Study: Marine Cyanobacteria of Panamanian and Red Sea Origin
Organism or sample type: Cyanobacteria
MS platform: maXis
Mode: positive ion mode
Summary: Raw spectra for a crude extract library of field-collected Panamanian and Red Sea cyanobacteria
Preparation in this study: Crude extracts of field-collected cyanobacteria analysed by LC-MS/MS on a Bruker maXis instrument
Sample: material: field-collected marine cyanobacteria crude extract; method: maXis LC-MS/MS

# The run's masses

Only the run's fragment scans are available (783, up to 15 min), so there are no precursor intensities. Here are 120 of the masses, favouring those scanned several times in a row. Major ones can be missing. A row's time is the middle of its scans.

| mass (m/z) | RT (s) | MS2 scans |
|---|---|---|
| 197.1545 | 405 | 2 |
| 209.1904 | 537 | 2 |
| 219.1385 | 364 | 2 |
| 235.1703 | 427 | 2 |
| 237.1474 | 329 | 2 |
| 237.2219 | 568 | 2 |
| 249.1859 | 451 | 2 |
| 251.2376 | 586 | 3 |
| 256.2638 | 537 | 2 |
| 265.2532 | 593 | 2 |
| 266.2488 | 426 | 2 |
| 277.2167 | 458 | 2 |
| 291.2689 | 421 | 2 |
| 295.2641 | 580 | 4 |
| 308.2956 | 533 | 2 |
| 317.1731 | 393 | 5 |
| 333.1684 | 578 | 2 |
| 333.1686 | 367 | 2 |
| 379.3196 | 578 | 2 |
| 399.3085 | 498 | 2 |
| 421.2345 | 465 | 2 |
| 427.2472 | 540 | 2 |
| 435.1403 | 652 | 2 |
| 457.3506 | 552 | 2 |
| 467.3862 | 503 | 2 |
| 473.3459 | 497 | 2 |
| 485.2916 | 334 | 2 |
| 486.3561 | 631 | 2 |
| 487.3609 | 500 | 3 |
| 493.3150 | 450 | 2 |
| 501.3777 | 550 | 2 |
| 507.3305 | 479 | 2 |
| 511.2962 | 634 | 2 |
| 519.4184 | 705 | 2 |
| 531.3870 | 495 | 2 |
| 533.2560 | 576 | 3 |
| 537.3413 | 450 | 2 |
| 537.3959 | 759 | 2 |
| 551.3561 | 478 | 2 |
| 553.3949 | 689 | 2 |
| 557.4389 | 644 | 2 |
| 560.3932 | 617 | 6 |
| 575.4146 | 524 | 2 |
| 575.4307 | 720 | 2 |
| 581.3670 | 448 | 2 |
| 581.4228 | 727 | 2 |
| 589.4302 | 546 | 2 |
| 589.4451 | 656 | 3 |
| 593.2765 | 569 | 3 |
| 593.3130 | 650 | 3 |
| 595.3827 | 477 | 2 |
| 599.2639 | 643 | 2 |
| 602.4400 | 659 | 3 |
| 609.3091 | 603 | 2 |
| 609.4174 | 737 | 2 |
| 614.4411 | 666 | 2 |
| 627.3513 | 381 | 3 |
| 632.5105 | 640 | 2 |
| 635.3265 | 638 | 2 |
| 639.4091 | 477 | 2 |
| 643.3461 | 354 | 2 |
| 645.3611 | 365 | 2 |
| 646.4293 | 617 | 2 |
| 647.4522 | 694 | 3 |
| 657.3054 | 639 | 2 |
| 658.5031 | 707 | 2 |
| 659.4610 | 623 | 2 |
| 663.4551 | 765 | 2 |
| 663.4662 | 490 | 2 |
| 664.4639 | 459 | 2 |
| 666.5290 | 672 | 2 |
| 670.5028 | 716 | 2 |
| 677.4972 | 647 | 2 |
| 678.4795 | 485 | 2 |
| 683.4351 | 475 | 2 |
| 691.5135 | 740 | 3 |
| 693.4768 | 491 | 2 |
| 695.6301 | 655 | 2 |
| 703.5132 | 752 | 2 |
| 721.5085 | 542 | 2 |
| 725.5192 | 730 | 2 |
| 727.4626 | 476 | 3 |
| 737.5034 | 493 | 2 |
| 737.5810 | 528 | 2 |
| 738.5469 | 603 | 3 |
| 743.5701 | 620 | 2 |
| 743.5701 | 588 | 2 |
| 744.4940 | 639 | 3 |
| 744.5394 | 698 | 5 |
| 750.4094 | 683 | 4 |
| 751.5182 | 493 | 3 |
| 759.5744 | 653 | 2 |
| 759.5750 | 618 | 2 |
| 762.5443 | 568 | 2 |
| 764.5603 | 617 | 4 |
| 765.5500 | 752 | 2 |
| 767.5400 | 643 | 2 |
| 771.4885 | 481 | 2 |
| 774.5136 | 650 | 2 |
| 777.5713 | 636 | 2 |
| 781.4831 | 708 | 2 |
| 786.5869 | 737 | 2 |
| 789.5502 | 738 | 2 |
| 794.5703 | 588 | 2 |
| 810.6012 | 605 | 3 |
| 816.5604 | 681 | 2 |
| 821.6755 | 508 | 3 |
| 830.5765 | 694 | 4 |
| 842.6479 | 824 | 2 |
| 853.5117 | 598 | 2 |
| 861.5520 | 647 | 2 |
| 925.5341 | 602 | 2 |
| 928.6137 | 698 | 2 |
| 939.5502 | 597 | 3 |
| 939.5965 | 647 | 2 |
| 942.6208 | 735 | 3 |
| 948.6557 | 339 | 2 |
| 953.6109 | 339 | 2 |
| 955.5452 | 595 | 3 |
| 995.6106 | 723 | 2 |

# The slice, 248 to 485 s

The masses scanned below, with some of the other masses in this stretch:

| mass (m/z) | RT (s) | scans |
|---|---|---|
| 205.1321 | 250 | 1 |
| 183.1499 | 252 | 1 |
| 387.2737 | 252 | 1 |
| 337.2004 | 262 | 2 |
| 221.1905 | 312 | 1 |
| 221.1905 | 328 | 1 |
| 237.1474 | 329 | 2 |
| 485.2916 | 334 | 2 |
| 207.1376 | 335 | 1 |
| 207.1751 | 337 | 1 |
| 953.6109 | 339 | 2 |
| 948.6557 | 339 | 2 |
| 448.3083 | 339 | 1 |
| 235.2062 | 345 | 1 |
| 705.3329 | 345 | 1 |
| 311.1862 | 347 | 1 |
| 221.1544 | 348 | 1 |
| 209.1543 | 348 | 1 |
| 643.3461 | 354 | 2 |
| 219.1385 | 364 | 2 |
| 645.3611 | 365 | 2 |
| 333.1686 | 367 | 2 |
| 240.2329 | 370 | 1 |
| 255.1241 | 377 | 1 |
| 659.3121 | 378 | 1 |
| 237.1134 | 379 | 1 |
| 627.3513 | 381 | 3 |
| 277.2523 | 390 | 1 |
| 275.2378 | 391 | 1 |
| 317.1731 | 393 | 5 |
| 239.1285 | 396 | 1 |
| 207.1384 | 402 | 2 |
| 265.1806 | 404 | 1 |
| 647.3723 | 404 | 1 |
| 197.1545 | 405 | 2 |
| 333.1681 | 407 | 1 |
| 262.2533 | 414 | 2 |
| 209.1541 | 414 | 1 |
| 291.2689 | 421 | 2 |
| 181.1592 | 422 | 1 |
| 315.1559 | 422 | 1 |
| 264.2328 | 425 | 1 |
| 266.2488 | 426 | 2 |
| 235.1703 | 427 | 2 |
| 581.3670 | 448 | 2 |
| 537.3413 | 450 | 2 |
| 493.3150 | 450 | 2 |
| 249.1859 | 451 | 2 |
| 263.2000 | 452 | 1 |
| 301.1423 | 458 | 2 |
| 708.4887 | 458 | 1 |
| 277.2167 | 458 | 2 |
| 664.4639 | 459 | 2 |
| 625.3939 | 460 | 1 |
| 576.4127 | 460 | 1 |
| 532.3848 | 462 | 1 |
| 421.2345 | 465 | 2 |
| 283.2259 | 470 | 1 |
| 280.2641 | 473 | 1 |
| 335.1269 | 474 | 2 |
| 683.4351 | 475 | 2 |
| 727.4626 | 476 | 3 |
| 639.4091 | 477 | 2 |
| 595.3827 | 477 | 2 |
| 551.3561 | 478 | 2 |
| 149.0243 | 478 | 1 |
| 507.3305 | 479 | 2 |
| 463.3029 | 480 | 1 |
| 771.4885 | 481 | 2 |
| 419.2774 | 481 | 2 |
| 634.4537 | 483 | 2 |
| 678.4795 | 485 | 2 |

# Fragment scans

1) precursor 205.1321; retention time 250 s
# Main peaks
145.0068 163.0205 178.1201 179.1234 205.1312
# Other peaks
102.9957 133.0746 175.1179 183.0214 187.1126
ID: Tentative composition C10H18N2NaO+. This ion alone may not settle the call.

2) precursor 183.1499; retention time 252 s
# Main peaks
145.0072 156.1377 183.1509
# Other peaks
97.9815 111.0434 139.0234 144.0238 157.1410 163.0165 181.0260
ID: Ion formula C10H19N2O+; adduct and structure open. This scan alone may not settle the call. (p = 0.92).
Peak assignments:
  156.1377: C9H18NO+ (loss of HCN)
  183.1509: precursor

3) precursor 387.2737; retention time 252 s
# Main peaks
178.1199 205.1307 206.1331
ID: Ion formula C20H36N4NaO2+; adduct and structure open. (p = 0.98).
Peak assignments:
  178.1199: C9H17NNaO+
  205.1307: C10H18N2NaO+

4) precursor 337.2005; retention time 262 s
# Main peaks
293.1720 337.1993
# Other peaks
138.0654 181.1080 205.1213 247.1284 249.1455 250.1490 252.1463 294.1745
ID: [M+H]+ of C15H24N6O3, probably C1CN(c2nc(N3CCOCC3)nc(N3CCOCC3)n2)CCO1. (p = 0.74). Likely class: Triazines.
Ranked candidates for C15H24N6O3 [M+H]+:
  C1CN(c2nc(N3CCOCC3)nc(N3CCOCC3)n2)CCO1: 0.74
  4-(3,5-dimorpholin-4-yl-1,2,4-triazin-6-yl)morpholine, C1CN(c2nnc(N3CCOCC3)c(N3CCOCC3)n2)CCO1: 0.04
  something else: 0.22
Peak assignments:
  138.0654: C6H8N3O+
  181.1080: C8H13N4O+
  247.1284: C11H15N6O+ (loss of C4H10O2)
  249.1455: C11H17N6O+ (loss of C4H8O2)
  252.1463: C11H18N5O2+ from *c1nc(N2CCOCC2)nc(N2CCOCC2)n1
  293.1720: C13H21N6O2+ (loss of C2H4O)
  337.1993: precursor

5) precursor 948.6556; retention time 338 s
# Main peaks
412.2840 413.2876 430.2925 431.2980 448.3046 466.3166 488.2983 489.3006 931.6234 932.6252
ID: Ion formula C52H90N3O12+; adduct and structure open. This ion alone may not settle the call. (p = 0.97).
Peak assignments:
  931.6234: C52H87N2O12+ (loss of NH3)
  932.6252: C51H86N3O12+ (loss of CH4)

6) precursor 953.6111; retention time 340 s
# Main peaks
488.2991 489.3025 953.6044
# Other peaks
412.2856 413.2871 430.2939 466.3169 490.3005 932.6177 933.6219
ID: Ion formula C52H86N2NaO12+; adduct and structure open. (p = 1.00) Likely class: Steroids and steroid derivatives.

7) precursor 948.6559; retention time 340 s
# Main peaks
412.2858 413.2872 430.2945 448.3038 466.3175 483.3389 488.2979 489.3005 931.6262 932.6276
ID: Ion formula C52H90N3O12+; adduct and structure open. This ion alone may not settle the call. (p = 0.97).
Peak assignments:
  931.6262: C52H87N2O12+ (loss of NH3)
  932.6276: C51H86N3O12+ (loss of CH4)

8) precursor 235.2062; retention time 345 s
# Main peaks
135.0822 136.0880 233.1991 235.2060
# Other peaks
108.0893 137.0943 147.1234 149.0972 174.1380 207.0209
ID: Tentative composition C16H27O+.

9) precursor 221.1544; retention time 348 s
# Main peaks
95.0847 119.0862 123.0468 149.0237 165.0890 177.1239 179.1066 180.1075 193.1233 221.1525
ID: Tentative composition C14H21O2+. (p = 0.78).
Peak assignments:
  95.0847: C7H11+
  119.0862: C9H11+
  179.1066: C11H15O2+ (loss of C3H6)
  193.1233: C12H17O2+ (loss of C2H4)
  221.1525: precursor

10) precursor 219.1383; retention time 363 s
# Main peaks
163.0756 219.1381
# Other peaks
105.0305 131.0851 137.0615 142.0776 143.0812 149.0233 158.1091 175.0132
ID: Tentative composition C14H19O2+.

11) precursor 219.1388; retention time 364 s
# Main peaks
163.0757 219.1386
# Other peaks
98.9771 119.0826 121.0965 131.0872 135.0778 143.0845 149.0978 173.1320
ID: Ion formula C14H19O2+; adduct and structure open. (p = 0.94).
Peak assignments:
  131.0872: C10H11+ (loss of C4H8O2)
  143.0845: C11H11+ (loss of C3H8O2)
  149.0978: C10H13O+ (loss of C4H6O)
  163.0757: C10H11O2+ (loss of C4H8)
  173.1320: C13H17+ (loss of CH2O2)
  219.1386: precursor

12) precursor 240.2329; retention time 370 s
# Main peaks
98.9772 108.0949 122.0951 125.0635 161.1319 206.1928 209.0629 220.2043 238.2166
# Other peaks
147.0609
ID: Tentative composition C15H30NO+.

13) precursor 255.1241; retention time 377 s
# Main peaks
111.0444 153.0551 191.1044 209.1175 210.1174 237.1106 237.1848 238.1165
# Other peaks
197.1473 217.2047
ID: Likely formula C13H18O5 ([M+H]+, ion C13H19O5+). (p = 0.91).
Ranked candidates for C13H18O5 [M+H]+:
  CC(=O)C(CC(=O)O)C1=C(O)CC(C)(C)CC1=O: 0.25
  CC1(C)CC(=O)C(=C(O)CCCC(=O)O)C(=O)C1: 0.22
  CC1(C)CC2(C)CC(=O)C1C(C(=O)O)C2C(=O)O: 0.09
  something else: 0.44
Peak assignments:
  111.0444: C6H7O2+
  153.0551: C8H9O3+
  209.1175: C12H17O3+ (loss of CH2O2)
  237.1106: C13H17O4+ (loss of H2O)

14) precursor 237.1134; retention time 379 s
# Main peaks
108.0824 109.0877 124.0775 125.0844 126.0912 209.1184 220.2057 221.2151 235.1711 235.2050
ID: Tentative composition C13H17O4+. This ion alone may not settle the call. Much of the strong signal is not assigned to this ion.

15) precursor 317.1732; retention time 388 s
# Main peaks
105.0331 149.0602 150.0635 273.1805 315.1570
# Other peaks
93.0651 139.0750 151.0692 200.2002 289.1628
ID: Tentative composition C17H26NaO4+. (p = 0.67).
Peak assignments:
  105.0331: C7H5O+
  139.0750: C8H11O2+
  149.0602: C9H9O2+
  273.1805: C16H26NaO2+ (loss of CO2)

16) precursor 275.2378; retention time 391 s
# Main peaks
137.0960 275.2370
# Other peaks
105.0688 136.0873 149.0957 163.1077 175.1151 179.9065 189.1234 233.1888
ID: Tentative composition C19H31O+.

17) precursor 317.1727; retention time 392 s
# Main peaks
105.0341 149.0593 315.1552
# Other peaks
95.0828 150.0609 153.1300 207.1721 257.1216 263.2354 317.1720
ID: Tentative composition C17H26NaO4+. (p = 0.67).
Peak assignments:
  105.0341: C7H5O+
  149.0593: C9H9O2+
  317.1720: precursor

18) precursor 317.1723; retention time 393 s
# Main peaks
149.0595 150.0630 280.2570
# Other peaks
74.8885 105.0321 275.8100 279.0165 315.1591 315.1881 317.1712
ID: Tentative composition C17H26NaO4+. (p = 0.67).
Peak assignments:
  149.0595: C9H9O2+
  317.1712: precursor

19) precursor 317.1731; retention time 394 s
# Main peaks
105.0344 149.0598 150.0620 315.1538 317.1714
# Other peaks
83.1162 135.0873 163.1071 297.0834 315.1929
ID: Ion formula C17H26NaO4+; adduct and structure open. This ion alone may not settle the call. (p = 0.92).
Peak assignments:
  105.0344: C7H5O+
  149.0598: C9H9O2+
  317.1714: precursor

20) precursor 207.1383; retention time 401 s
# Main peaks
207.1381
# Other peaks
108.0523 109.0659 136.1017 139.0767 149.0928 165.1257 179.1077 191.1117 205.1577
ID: Tentative composition C13H19O2+. This scan alone may not settle the call.

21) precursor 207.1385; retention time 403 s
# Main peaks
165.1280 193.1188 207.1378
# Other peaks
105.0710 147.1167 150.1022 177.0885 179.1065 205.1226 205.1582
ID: Tentative composition C13H19O2+.

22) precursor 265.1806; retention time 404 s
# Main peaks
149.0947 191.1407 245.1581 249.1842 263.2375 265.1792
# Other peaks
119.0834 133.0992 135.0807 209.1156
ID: Tentative composition C16H25O3+.

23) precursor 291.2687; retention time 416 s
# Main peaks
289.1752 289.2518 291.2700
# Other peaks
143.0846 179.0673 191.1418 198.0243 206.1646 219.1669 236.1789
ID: Tentative composition C20H35O+.

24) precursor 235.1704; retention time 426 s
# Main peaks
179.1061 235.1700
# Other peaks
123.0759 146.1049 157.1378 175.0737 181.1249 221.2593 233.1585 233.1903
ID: Tentative composition C15H23O2+. This scan alone may not settle the call.

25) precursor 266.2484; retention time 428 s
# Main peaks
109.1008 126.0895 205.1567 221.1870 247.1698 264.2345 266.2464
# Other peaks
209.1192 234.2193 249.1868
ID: Tentative composition C17H32NO+.

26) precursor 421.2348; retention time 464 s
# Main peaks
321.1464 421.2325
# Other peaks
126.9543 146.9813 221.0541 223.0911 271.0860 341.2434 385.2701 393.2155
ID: [M+Na]+ of C18H39O7P; best candidate, uncertain: Tri(butoxyethyl)phosphate, CCCCOCCOP(=O)(OCCOCCCC)OCCOCCCC. (p = 0.61). Likely class: Organic phosphoric acids and derivatives.
Ranked candidates for C18H39O7P [M+Na]+:
  Tri(butoxyethyl)phosphate, CCCCOCCOP(=O)(OCCOCCCC)OCCOCCCC: 0.67
  something else: 0.33
Peak assignments:
  146.9813: C2H5NaO4P+
  321.1464: C12H27NaO6P+
  341.2434: C16H38O5P+ (loss of C2HNaO2)
  421.2325: precursor

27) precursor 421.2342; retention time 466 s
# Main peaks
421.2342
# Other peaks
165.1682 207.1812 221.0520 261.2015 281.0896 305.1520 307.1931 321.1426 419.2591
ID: [M+Na]+ of C18H39O7P, probably Tri(butoxyethyl)phosphate, CCCCOCCOP(=O)(OCCOCCCC)OCCOCCCC.

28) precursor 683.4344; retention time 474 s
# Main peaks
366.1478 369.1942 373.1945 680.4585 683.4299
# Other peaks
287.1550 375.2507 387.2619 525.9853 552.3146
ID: Tentative composition C35H64NaO11+. This ion alone may not settle the call.

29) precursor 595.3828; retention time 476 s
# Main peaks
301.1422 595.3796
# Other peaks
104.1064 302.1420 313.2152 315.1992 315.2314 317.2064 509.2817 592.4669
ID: Tentative composition C31H56NaO9+. This ion alone may not settle the call. (p = 0.52).
Peak assignments:
  315.1992: C20H27O3+
  317.2064: C18H30NaO3+
  595.3796: precursor

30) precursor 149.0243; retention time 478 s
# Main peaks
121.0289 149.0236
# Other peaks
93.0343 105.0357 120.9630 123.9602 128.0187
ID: Ion formula C8H5O3+; adduct and structure open. (p = 1.00).
Peak assignments:
  93.0343: C6H5O+ (loss of C2O2)
  121.0289: C7H5O2+ (loss of CO)
  149.0236: precursor

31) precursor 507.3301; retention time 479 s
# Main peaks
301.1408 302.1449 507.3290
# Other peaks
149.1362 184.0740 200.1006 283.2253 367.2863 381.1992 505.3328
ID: Tentative composition C29H47O7+. This scan alone may not settle the call. Much of the strong signal is not assigned to this ion.

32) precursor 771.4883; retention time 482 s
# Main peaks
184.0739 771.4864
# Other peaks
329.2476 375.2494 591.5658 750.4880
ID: Tentatively the lipid PS 34:5 (C40H68NO10P, [M+NH4]+). (p = 0.53)

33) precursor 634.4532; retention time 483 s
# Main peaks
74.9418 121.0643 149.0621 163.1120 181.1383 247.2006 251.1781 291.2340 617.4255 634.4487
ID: Tentative composition C33H64NO10+. (p = 0.90).
Peak assignments:
  121.0643: C8H9O+
  163.1120: C11H15O+
  251.1781: C19H23+
  291.2340: C19H31O2+
  617.4255: C33H61O10+ (loss of NH3)
  634.4487: precursor

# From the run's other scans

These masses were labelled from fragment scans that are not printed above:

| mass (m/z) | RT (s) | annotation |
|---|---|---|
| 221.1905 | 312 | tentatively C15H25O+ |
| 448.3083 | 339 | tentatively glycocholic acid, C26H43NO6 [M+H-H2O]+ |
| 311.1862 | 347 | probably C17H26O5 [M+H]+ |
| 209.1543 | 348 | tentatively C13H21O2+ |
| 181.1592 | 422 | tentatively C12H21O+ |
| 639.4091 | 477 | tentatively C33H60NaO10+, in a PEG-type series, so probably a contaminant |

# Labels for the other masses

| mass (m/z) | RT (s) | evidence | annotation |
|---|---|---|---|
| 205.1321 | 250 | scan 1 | tentatively C10H18N2NaO+ |
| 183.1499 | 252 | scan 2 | probably C10H19N2O+ |
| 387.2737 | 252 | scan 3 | C20H36N4NaO2+ |
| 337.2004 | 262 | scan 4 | likely C1CN(c2nc(N3CCOCC3)nc(N3CCOCC3)n2)CCO1, C15H24N6O3 [M+H]+, usually a lab contaminant |
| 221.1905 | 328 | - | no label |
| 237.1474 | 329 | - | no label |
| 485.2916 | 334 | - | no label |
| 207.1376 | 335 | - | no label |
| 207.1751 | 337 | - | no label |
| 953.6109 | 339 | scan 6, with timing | probably [2M+Na]+ of the molecule that gives 448.3083 (tentatively glycocholic acid) |
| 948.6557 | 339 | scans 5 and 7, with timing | probably [2M+NH4]+ of the molecule that gives 448.3083 (tentatively glycocholic acid) |
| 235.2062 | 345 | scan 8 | tentatively C16H27O+ |
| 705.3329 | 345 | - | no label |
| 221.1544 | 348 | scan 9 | tentatively C14H21O2+ |
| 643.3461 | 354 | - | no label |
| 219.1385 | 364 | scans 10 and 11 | tentatively C14H19O2+ |
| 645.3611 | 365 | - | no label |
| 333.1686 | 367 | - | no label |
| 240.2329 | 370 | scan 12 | tentatively C15H30NO+ |
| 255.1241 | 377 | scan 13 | probably C13H18O5 [M+H]+ |
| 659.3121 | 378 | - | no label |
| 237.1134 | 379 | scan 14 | tentatively C13H17O4+ (the spectrum may be mixed) |
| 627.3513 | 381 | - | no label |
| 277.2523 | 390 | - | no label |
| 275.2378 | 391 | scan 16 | tentatively C19H31O+ |
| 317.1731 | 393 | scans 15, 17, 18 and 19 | tentatively C17H26NaO4+ |
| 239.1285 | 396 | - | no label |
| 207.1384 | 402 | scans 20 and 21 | tentatively C13H19O2+ |
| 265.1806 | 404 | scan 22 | tentatively C16H25O3+ |
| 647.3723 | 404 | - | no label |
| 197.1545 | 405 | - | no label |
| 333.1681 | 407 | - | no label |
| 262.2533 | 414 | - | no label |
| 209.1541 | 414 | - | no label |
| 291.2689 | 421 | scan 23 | tentatively C20H35O+ |
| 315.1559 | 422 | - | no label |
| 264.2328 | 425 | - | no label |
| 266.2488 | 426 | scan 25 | tentatively C17H32NO+ |
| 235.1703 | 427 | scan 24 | tentatively C15H23O2+ |
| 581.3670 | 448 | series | probably a PEG-type polymer or detergent, in a series with steps of C2H4O |
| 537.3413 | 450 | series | probably a PEG-type polymer or detergent, in a series with steps of C2H4O |
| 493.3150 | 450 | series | probably a PEG-type polymer or detergent, in a series with steps of C2H4O |
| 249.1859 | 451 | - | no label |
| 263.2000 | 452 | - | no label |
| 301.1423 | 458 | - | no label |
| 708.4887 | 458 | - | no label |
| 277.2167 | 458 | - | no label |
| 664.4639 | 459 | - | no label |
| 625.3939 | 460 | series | probably a PEG-type polymer or detergent, in a series with steps of C2H4O |
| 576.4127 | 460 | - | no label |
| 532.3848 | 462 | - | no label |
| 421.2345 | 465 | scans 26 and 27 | likely Tri(butoxyethyl)phosphate, C18H39O7P [M+Na]+, usually a lab contaminant |
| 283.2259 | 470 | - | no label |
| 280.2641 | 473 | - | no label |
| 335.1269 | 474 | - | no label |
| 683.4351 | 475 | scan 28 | tentatively C35H64NaO11+, in a PEG-type series, so probably a contaminant |
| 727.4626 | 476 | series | probably a PEG-type polymer or detergent, in a series with steps of C2H4O |
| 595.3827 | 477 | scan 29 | tentatively C31H56NaO9+, in a PEG-type series, so probably a contaminant |
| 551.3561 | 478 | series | probably a PEG-type polymer or detergent, in a series with steps of C2H4O |
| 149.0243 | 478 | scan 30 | C8H5O3+ |
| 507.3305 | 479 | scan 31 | tentatively C29H47O7+ (the spectrum may be mixed), in a PEG-type series, so probably a contaminant |
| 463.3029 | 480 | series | probably a PEG-type polymer or detergent, in a series with steps of C2H4O |
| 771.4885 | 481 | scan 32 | tentatively PS 34:5, C40H68NO10P [M+NH4]+ |
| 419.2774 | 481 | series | probably a PEG-type polymer or detergent, in a series with steps of C2H4O |
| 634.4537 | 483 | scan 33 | tentatively C33H64NO10+ |
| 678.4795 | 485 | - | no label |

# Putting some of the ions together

- At 339 s, 3 masses probably come from one molecule, tentatively glycocholic acid (C26H43NO6): 448.3083 [M+H-H2O]+, 953.6109 [2M+Na]+ and 948.6557 [2M+NH4]+.